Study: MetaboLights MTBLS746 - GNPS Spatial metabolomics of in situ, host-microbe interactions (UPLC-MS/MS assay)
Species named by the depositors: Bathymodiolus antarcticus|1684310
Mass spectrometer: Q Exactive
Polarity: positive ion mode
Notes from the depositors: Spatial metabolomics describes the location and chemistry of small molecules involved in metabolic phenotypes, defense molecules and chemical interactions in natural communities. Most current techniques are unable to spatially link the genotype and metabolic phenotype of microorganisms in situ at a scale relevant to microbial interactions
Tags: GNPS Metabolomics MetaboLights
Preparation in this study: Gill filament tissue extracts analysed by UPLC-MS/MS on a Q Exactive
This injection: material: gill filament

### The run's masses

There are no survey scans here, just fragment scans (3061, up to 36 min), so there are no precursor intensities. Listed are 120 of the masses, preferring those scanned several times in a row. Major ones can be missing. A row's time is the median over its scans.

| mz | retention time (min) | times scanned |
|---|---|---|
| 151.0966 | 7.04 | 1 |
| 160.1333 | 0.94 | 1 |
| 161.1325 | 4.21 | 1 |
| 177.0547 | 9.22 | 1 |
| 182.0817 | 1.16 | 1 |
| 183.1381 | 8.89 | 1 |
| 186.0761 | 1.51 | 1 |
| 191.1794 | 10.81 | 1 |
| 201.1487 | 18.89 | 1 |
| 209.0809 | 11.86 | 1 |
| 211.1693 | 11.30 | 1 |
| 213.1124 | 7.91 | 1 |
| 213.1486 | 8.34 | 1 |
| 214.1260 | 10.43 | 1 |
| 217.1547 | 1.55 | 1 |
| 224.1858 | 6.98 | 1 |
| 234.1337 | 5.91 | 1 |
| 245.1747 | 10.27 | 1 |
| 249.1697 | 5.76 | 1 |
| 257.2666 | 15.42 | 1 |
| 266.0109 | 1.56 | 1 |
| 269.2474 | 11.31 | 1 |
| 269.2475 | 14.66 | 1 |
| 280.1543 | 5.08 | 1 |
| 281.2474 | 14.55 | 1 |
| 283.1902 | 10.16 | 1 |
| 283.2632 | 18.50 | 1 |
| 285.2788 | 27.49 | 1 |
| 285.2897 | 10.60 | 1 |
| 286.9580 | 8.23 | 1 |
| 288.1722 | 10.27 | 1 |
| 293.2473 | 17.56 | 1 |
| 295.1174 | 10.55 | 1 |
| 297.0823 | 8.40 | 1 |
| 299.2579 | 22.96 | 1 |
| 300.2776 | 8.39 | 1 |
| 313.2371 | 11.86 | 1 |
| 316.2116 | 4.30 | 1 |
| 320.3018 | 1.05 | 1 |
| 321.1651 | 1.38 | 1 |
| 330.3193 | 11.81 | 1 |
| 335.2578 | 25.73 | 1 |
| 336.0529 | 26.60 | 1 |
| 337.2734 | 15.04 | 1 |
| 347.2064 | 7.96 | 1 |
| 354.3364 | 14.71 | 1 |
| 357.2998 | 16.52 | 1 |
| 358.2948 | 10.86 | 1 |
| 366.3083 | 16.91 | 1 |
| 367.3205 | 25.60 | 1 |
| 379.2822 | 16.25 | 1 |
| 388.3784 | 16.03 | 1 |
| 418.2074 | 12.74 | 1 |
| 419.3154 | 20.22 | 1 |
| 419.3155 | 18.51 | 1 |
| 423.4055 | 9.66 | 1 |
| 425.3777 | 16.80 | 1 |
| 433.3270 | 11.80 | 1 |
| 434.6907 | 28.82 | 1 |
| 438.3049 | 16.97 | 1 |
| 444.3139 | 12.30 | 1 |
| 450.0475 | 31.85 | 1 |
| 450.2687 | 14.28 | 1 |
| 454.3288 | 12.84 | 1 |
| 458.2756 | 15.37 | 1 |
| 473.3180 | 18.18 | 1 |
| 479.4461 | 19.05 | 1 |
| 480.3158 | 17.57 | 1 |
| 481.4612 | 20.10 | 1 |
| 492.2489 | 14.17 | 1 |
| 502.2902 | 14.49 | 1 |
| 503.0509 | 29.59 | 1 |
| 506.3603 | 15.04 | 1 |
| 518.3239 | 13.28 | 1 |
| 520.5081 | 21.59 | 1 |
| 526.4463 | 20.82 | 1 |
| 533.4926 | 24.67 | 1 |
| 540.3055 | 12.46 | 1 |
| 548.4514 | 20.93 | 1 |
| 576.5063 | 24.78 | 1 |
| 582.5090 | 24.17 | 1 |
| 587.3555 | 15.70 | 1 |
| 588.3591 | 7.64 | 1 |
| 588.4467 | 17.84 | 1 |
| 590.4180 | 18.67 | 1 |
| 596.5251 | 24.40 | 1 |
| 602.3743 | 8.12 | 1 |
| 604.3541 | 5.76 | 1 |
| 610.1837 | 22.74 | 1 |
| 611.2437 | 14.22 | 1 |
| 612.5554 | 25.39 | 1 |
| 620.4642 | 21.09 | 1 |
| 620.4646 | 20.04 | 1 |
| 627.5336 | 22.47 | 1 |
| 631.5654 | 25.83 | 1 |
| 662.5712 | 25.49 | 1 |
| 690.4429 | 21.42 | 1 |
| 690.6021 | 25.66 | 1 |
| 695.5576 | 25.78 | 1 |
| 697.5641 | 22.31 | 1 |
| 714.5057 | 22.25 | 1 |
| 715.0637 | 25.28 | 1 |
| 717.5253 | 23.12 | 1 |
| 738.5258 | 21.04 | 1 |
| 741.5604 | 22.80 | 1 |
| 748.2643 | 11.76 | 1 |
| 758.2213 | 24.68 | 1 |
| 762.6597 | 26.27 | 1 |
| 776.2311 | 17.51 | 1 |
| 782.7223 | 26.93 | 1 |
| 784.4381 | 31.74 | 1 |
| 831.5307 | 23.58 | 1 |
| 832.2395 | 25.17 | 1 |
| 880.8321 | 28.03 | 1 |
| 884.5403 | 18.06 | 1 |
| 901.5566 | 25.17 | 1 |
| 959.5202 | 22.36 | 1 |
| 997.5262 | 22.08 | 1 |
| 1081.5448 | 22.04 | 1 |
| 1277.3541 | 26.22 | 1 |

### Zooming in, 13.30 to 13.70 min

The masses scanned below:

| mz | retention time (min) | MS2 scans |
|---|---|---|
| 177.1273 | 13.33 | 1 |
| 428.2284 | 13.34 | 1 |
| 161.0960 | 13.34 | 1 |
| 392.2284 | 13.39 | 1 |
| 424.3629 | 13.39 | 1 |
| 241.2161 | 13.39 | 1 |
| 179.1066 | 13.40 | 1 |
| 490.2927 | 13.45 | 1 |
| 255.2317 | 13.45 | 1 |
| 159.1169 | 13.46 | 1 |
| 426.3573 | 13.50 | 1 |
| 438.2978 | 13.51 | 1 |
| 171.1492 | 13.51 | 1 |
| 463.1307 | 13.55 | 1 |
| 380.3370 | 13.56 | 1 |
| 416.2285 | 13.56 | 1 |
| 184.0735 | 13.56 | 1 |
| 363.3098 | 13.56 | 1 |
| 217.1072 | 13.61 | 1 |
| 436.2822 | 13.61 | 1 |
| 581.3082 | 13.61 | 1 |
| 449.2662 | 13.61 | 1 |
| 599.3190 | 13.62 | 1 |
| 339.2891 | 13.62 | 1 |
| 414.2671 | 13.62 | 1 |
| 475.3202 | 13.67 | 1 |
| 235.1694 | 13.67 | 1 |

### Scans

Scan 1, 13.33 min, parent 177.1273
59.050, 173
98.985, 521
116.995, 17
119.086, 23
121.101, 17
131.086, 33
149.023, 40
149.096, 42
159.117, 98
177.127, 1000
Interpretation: Composition C12H17O+; not identified further.

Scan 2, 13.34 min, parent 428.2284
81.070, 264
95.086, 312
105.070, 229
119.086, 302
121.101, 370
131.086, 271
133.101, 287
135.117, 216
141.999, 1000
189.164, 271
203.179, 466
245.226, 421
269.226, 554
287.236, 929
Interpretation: Best ion formula, uncertain: C22H38NO3S2+. Estimated probability 0.79.
Peaks: 81.070 = C6H9+; 95.086 = C7H11+; 105.070 = C8H9+; 119.086 = C9H11+; 121.101 = C9H13+; 131.086 = C10H11+; 133.101 = C10H13+; 135.117 = C10H15+; 141.999 = C2H8NO2S2+; 189.164 = C14H21+; 203.179 = C15H23+

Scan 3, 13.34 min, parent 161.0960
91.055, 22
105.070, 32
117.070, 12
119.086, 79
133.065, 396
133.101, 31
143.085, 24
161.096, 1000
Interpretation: Composition C11H13O+; not identified further. Estimated probability 1.00.
Peaks: 91.055 = C7H7+ (loss of C4H6O); 105.070 = C8H9+ (loss of C3H4O); 119.086 = C9H11+ (loss of C2H2O); 133.065 = C9H9O+ (loss of C2H4); 133.101 = C10H13+ (loss of CO); 143.085 = C11H11+ (loss of H2O); 161.096 = precursor

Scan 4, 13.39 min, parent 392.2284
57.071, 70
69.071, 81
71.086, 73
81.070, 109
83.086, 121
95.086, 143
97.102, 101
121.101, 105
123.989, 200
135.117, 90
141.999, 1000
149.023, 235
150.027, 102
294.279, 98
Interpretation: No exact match. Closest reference: FA 17:1 amide of taurine ([M+H]+ 376.2516), shifted by +15.9772 (+S -O). Formula C19H37NO3S2, [M+H]+. Treat the relationship as a lead only.
Peaks: 81.070 = C6H9+; 83.086 = C6H11+; 95.086 = C7H11+; 97.102 = C7H13+; 121.101 = C9H13+; 123.989 = C2H6NOS2+; 135.117 = C10H15+; 141.999 = C2H8NO2S2+

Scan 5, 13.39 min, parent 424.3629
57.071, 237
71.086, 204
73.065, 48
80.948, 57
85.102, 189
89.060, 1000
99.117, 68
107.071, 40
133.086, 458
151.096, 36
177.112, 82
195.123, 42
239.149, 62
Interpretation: [M+NH4]+ of C22H46O6: Laureth-5, CCCCCCCCCCCCOCCOCCOCCOCCOCCO, or an isomer much like it. Estimated probability 0.94. Class: Organooxygen compounds.
Chance of each structure for C22H46O6 [M+NH4]+: Laureth-5, CCCCCCCCCCCCOCCOCCOCCOCCOCCO (0.43); CCCCCC(C)CCCCCOCCOCCOCCOCCOCCO (0.07); CCCCCCCCC(C)CCOCCOCCOCCOCCOCCO (0.06); CCCCCCC(C)CCCCOCCOCCOCCOCCOCCO (0.03); none of these (0.41)
Peaks: 57.071 = C4H9+; 71.086 = C5H11+; 73.065 = C4H9O+; 85.102 = C6H13+; 99.117 = C7H15+; 195.123 = C8H19O5+; 239.149 = C10H23O6+

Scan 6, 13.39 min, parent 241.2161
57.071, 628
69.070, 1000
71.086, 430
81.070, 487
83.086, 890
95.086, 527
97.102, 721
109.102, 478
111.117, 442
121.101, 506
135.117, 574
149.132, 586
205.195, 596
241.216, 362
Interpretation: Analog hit: FA 14:1 | [M+H]+ | delta +14.0157 | +CH2. Formula C15H28O2, [M+H]+. Probably one more CH2 (methylated form or homolog); the site is not known.
Peaks: 57.071 = C4H9+; 69.070 = C5H9+; 71.086 = C5H11+; 81.070 = C6H9+; 83.086 = C6H11+; 95.086 = C7H11+; 97.102 = C7H13+; 109.102 = C8H13+; 111.117 = C8H15+; 121.101 = C9H13+; 205.195 = C15H25+ (loss of 2 H2O); 241.216 = precursor

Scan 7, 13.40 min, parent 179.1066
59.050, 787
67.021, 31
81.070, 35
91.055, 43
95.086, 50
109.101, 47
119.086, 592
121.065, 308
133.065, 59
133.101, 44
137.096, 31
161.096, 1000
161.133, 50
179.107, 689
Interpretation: C11H15O2+; most likely C11H14O2 as [M+H]+. No structure assigned. Estimated probability 0.96. Class: Organooxygen compounds.
Chance of each structure for C11H14O2 [M+H]+: 1-[4-(2-hydroxypropan-2-yl)phenyl]ethanone, CC(=O)c1ccc(C(C)(C)O)cc1 (0.31); 1-[3-(2-hydroxypropan-2-yl)phenyl]ethanone, CC(=O)c1cccc(C(C)(C)O)c1 (0.08); none of these (0.61)
Peaks: 59.050 = C3H7O+; 91.055 = C7H7+ (loss of C4H8O2); 95.086 = C7H11+ (loss of C4H4O2); 109.101 = C8H13+ (loss of C3H2O2); 119.086 = C9H11+ (loss of C2H4O2); 121.065 = C8H9O+ (loss of C3H6O); 133.065 = C9H9O+ (loss of C2H6O); 133.101 = C10H13+ (loss of CH2O2); 161.096 = C11H13O+ (loss of H2O); 179.107 = precursor

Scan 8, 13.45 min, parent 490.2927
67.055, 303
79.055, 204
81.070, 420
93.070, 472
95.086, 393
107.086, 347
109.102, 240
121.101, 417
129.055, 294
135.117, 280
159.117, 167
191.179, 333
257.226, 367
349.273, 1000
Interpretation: lysophosphatidylethanolamine; LPE 19:3; C24H44NO7P; [M+H]+. The chain is known only by its carbons and double bonds.
Peaks: 67.055 = C5H7+; 79.055 = C6H7+; 81.070 = C6H9+; 93.070 = C7H9+; 95.086 = C7H11+; 107.086 = C8H11+; 109.102 = C8H13+; 121.101 = C9H13+; 129.055 = C6H9O3+; 135.117 = C10H15+; 159.117 = C12H15+; 191.179 = C14H23+; 257.226 = C19H29+

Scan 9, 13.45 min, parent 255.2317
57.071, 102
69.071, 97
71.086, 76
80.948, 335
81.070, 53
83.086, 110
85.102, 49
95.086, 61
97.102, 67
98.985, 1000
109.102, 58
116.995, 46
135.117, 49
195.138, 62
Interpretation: Composition C16H31O2+; not identified further. Some main peaks are unassigned, so the spectrum may be mixed.

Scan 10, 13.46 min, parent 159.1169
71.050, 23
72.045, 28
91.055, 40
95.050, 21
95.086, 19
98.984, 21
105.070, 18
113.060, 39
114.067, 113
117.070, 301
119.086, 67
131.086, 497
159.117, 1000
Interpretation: Composition C12H15+; not identified further. Estimated probability 0.97.
Peaks: 91.055 = C7H7+ (loss of C5H8); 117.070 = C9H9+ (loss of C3H6); 119.086 = C9H11+ (loss of C3H4); 131.086 = C10H11+ (loss of C2H4); 159.117 = precursor

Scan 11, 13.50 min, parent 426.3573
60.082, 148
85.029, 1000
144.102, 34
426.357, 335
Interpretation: Composition C25H48NO4+; not identified further. Estimated probability 1.00. Class: Fatty Acyls.
Peaks: 60.082 = C3H10N+; 85.029 = C4H5O2+; 426.357 = precursor

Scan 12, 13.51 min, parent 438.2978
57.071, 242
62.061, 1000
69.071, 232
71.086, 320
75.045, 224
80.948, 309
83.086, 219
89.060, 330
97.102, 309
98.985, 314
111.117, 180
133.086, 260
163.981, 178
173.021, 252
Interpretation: C21H45NO6P+; most likely C21H44NO6P as [M+H]+. No structure assigned. Estimated probability 0.93. Class: Glycerophospholipids.
Peaks: 57.071 = C4H9+; 62.061 = C2H8NO+; 69.071 = C5H9+; 71.086 = C5H11+; 75.045 = C3H7O2+; 83.086 = C6H11+; 97.102 = C7H13+; 98.985 = H4O4P+; 111.117 = C8H15+; 173.021 = C3H10O6P+

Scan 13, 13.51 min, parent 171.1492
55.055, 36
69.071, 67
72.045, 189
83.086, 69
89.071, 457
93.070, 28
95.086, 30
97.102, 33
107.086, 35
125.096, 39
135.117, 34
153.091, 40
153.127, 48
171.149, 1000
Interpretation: [M+H]+ of C9H18N2O; a weak lead is 3-Cyclohexyl-1,1-dimethylurea, CN(C)C(=O)NC1CCCCC1 or something close to it. Estimated probability 0.55.
Chance of each structure for C9H18N2O [M+H]+: 3-Cyclohexyl-1,1-dimethylurea, CN(C)C(=O)NC1CCCCC1 (0.30); none of these (0.70)
Peaks: 55.055 = C4H7+; 69.071 = C5H9+; 72.045 = C3H6NO+ (loss of C6H13N); 83.086 = C6H11+ (loss of C3H8N2O); 89.071 = C3H9N2O+ (loss of C6H10); 93.070 = C7H9+; 95.086 = C7H11+ (loss of C2H8N2O); 97.102 = C7H13+ (loss of C2H6N2O); 107.086 = C8H11+; 125.096 = C8H13O+ (loss of CH6N2); 171.149 = precursor

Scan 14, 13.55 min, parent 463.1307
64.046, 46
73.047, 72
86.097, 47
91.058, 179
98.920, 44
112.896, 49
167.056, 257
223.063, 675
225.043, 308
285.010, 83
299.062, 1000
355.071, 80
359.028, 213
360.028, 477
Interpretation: Likely siloxane background ion. Estimated probability 0.78.

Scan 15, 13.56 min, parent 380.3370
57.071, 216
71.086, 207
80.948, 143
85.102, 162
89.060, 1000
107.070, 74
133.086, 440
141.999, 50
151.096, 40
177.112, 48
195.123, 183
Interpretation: Likely 3,6,9,12-Tetraoxatetracosan-1-ol, CCCCCCCCCCCCOCCOCCOCCOCCO or a close isomer (C20H42O5, [M+NH4]+). Estimated probability 0.70. Class: Organooxygen compounds.
Peaks: 57.071 = C4H9+; 71.086 = C5H11+; 85.102 = C6H13+; 107.070 = C4H11O3+; 151.096 = C6H15O4+; 195.123 = C8H19O5+

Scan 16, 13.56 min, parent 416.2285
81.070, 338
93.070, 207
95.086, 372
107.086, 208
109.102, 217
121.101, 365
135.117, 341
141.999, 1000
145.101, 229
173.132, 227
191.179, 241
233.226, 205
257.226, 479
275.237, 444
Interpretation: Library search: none. Ranked ion formulas (unconfirmed): C21H38NO3S2+ 0.66. The first would be C21H37NO3S2 as [M+H]+. Assuming C21H38NO3S2+: fragment formulas: 275.237 C19H31O+, 257.226 C19H29+, 191.179 C14H23+, 173.132 C13H17+, 145.101 C11H13+, 141.999 C2H8NO2S2+, 135.117 C10H15+, 121.101 C9H13+, 109.102 C8H13+, 107.086 C8H11+, 95.086 C7H11+, 93.070 C7H9+, 81.070 C6H9+.

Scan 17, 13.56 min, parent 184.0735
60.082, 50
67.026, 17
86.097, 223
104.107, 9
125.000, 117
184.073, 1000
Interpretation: Composition C5H15NO4P+; not identified further. Estimated probability 1.00.
Chance of each structure for C5H14NO4P [M]+: Phosphocholine, C[N+](C)(C)CCOP(=O)([O-])O (0.48); none of these (0.52)
Peaks: 60.082 = C3H10N+; 86.097 = C5H12N+ (loss of H3PO4); 104.107 = C5H14NO+ (loss of HPO3); 125.000 = C2H6O4P+ (loss of C3H9N); 184.073 = precursor

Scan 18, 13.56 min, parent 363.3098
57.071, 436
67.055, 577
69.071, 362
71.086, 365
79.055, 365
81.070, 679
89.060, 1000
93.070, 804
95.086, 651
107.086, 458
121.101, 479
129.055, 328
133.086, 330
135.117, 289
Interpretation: [M+H]+ of C20H42O5; a weak lead is 3,6,9,12-Tetraoxatetracosan-1-ol, CCCCCCCCCCCCOCCOCCOCCOCCO or something close to it. A better scan would help confirm this. Estimated probability 0.50.
Peaks: 57.071 = C4H9+; 67.055 = C5H7+; 69.071 = C5H9+; 71.086 = C5H11+; 79.055 = C6H7+; 81.070 = C6H9+; 93.070 = C7H9+; 95.086 = C7H11+; 107.086 = C8H11+; 121.101 = C9H13+; 129.055 = C6H9O3+; 135.117 = C10H15+

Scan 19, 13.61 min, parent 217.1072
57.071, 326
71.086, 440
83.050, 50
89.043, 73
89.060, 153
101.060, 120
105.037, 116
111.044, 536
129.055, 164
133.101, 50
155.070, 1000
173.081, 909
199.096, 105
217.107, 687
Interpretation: Composition C10H17O5+; not identified further. Estimated probability 0.99.
Peaks: 57.071 = C4H9+; 71.086 = C5H11+; 83.050 = C5H7O+; 89.060 = C4H9O2+; 101.060 = C5H9O2+; 111.044 = C6H7O2+; 129.055 = C6H9O3+ (loss of C4H8O2); 155.070 = C8H11O3+ (loss of C2H6O2); 173.081 = C8H13O4+ (loss of C2H4O); 199.096 = C10H15O4+ (loss of H2O); 217.107 = precursor

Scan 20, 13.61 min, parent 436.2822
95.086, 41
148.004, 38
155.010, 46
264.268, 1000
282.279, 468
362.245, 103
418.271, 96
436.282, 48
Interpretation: A weak lead: LPE O-16:2, C21H42NO6P, [M+H]+. Estimated probability 0.69.
Peaks: 95.086 = C7H11+; 155.010 = C3H8O5P+; 264.268 = C18H34N+; 282.279 = C18H36NO+; 362.245 = C18H37NO4P+ (loss of C3H6O2); 418.271 = C21H41NO5P+ (loss of H2O); 436.282 = precursor

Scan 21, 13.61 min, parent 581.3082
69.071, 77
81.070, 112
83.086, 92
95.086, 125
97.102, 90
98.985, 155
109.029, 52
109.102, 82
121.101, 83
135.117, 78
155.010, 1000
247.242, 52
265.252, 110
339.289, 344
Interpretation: A weak lead: LPI 18:1, C27H51O12P, [M+H-H2O]+. Estimated probability 0.54.
Peaks: 69.071 = C5H9+; 81.070 = C6H9+; 83.086 = C6H11+; 95.086 = C7H11+; 97.102 = C7H13+; 98.985 = H4O4P+; 109.029 = C6H5O2+; 109.102 = C8H13+; 121.101 = C9H13+; 135.117 = C10H15+; 155.010 = C3H8O5P+; 247.242 = C18H31+; 265.252 = C18H33O+

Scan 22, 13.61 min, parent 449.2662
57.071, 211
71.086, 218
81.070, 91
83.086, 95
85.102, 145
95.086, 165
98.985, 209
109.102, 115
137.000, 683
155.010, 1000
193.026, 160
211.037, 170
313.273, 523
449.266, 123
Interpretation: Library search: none. No confident formula. Fragments with one fitting formula: 109.102 C8H13+, 95.086 C7H11+, 85.102 C6H13+, 83.086 C6H11+, 81.070 C6H9+, 71.086 C5H11+.

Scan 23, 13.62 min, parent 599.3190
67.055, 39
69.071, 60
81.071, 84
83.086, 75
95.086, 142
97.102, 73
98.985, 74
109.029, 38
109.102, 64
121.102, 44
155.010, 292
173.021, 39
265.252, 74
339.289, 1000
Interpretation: Elutes with scan 21, and the two masses fit one molecule, C27H51O12P, as [M+H-H2O]+ there and [M+H]+ here. That would make the ion C27H52O12P+.

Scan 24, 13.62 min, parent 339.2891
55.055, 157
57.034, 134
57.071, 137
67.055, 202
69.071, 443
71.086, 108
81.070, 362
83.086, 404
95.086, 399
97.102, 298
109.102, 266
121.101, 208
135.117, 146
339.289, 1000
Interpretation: Composition C21H39O3+; not identified further. Estimated probability 1.00. Class: Glycerolipids.
Peaks: 55.055 = C4H7+; 57.034 = C3H5O+; 57.071 = C4H9+; 67.055 = C5H7+; 69.071 = C5H9+; 71.086 = C5H11+; 81.070 = C6H9+; 83.086 = C6H11+; 95.086 = C7H11+; 97.102 = C7H13+; 109.102 = C8H13+; 121.101 = C9H13+; 135.117 = C10H15+; 339.289 = precursor

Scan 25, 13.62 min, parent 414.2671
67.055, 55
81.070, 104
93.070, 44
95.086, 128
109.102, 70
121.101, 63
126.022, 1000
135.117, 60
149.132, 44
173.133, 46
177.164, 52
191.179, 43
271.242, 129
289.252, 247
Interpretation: A weak lead: FA 20:3 amide of taurine, C22H39NO4S, [M+H]+. Estimated probability 0.94.
Peaks: 67.055 = C5H7+; 81.070 = C6H9+; 93.070 = C7H9+; 95.086 = C7H11+; 109.102 = C8H13+; 121.101 = C9H13+; 126.022 = C2H8NO3S+; 135.117 = C10H15+; 149.132 = C11H17+; 173.133 = C13H17+; 177.164 = C13H21+; 191.179 = C14H23+; 271.242 = C20H31+; 289.252 = C20H33O+

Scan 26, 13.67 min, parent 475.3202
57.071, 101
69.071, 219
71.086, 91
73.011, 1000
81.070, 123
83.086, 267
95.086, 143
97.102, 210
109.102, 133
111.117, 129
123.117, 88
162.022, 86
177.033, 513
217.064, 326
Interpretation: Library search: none. Ranked ion formulas (unconfirmed): C24H47N2O5S+ 0.42. Fragments with one fitting formula: 123.117 C9H15+, 111.117 C8H15+, 109.102 C8H13+, 97.102 C7H13+, 95.086 C7H11+, 83.086 C6H11+, 81.070 C6H9+, 71.086 C5H11+, 69.071 C5H9+.

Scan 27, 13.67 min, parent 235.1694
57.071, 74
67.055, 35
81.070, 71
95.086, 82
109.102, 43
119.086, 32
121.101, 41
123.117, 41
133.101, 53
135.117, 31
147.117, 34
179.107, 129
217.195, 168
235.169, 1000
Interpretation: C15H23O2+; most likely C15H22O2 as [M+H]+. No structure assigned. Estimated probability 0.96.
Chance of each structure for C15H22O2 [M+H]+: 3,5-Ditert-butyl-4-hydroxybenzaldehyde, CC(C)(C)c1cc(C=O)cc(C(C)(C)C)c1O (0.22); 3,5-Di-tert-butylsalicylaldehyde, CC(C)(C)c1cc(C=O)c(O)c(C(C)(C)C)c1 (0.13); 3,5-Di-tert-butylbenzoic acid, CC(C)(C)c1cc(C(=O)O)cc(C(C)(C)C)c1 (0.04); none of these (0.61)
Peaks: 57.071 = C4H9+; 67.055 = C5H7+; 81.070 = C6H9+; 95.086 = C7H11+; 109.102 = C8H13+; 119.086 = C9H11+; 121.101 = C9H13+; 123.117 = C9H15+; 133.101 = C10H13+; 135.117 = C10H15+; 147.117 = C11H15+ (loss of C4H8O2); 179.107 = C11H15O2+ (loss of C4H8); 235.169 = precursor

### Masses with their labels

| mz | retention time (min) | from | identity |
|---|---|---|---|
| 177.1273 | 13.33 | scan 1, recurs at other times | probably C12H17O+ (perhaps background, or a peak's tail) |
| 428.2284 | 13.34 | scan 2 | tentatively C22H38NO3S2+ |
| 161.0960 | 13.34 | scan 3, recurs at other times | C11H13O+ (perhaps background, or a peak's tail) |
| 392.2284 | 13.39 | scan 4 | probably C19H37NO3S2 [M+H]+ |
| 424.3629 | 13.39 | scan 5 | Laureth-5 or an isomer, C22H46O6 [M+NH4]+, usually a lab contaminant |
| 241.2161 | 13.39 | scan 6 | probably C15H28O2 [M+H]+ |
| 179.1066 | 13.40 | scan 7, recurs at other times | probably C11H14O2 [M+H]+ (perhaps background, or a peak's tail) |
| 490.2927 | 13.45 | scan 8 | LPE 19:3, C24H44NO7P [M+H]+ |
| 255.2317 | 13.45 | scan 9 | probably C16H31O2+ (the spectrum may be mixed) |
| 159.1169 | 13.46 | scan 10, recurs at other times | C12H15+ (perhaps background, or a peak's tail) |
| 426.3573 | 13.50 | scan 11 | C25H48NO4+ |
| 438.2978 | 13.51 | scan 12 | probably C21H44NO6P [M+H]+ |
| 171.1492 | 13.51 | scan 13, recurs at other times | tentatively 3-Cyclohexyl-1,1-dimethylurea or an isomer, C9H18N2O [M+H]+ (perhaps background, or a peak's tail) |
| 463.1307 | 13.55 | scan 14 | probably a siloxane background ion |
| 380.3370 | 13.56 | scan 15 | likely 3,6,9,12-Tetraoxatetracosan-1-ol or an isomer, C20H42O5 [M+NH4]+, usually a lab contaminant |
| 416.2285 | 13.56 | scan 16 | unlabelled |
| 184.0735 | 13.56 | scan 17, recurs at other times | C5H15NO4P+ (perhaps background, or a peak's tail) |
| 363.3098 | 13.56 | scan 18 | tentatively 3,6,9,12-Tetraoxatetracosan-1-ol or an isomer, C20H42O5 [M+H]+, usually a lab contaminant |
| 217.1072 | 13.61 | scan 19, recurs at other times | C10H17O5+ (perhaps background, or a peak's tail) |
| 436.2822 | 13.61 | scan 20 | tentatively LPE O-16:2, C21H42NO6P [M+H]+ |
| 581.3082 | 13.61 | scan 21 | tentatively LPI 18:1, C27H51O12P [M+H-H2O]+ |
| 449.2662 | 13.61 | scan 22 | unlabelled |
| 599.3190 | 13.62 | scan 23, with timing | probably [M+H]+ of the molecule that gives 581.3082 (tentatively LPI 18:1) |
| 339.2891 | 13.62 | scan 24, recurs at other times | C21H39O3+ (perhaps background, or a peak's tail) |
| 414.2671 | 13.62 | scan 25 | tentatively FA 20:3 amide of taurine, C22H39NO4S [M+H]+ |
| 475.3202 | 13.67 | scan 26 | unlabelled |
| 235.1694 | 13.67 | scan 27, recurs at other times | probably C15H22O2 [M+H]+ (perhaps background, or a peak's tail) |

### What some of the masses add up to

- At 13.61 min, 2 masses probably come from one molecule, tentatively LPI 18:1 (C27H51O12P): 581.3082 [M+H-H2O]+ and 599.3190 [M+H]+.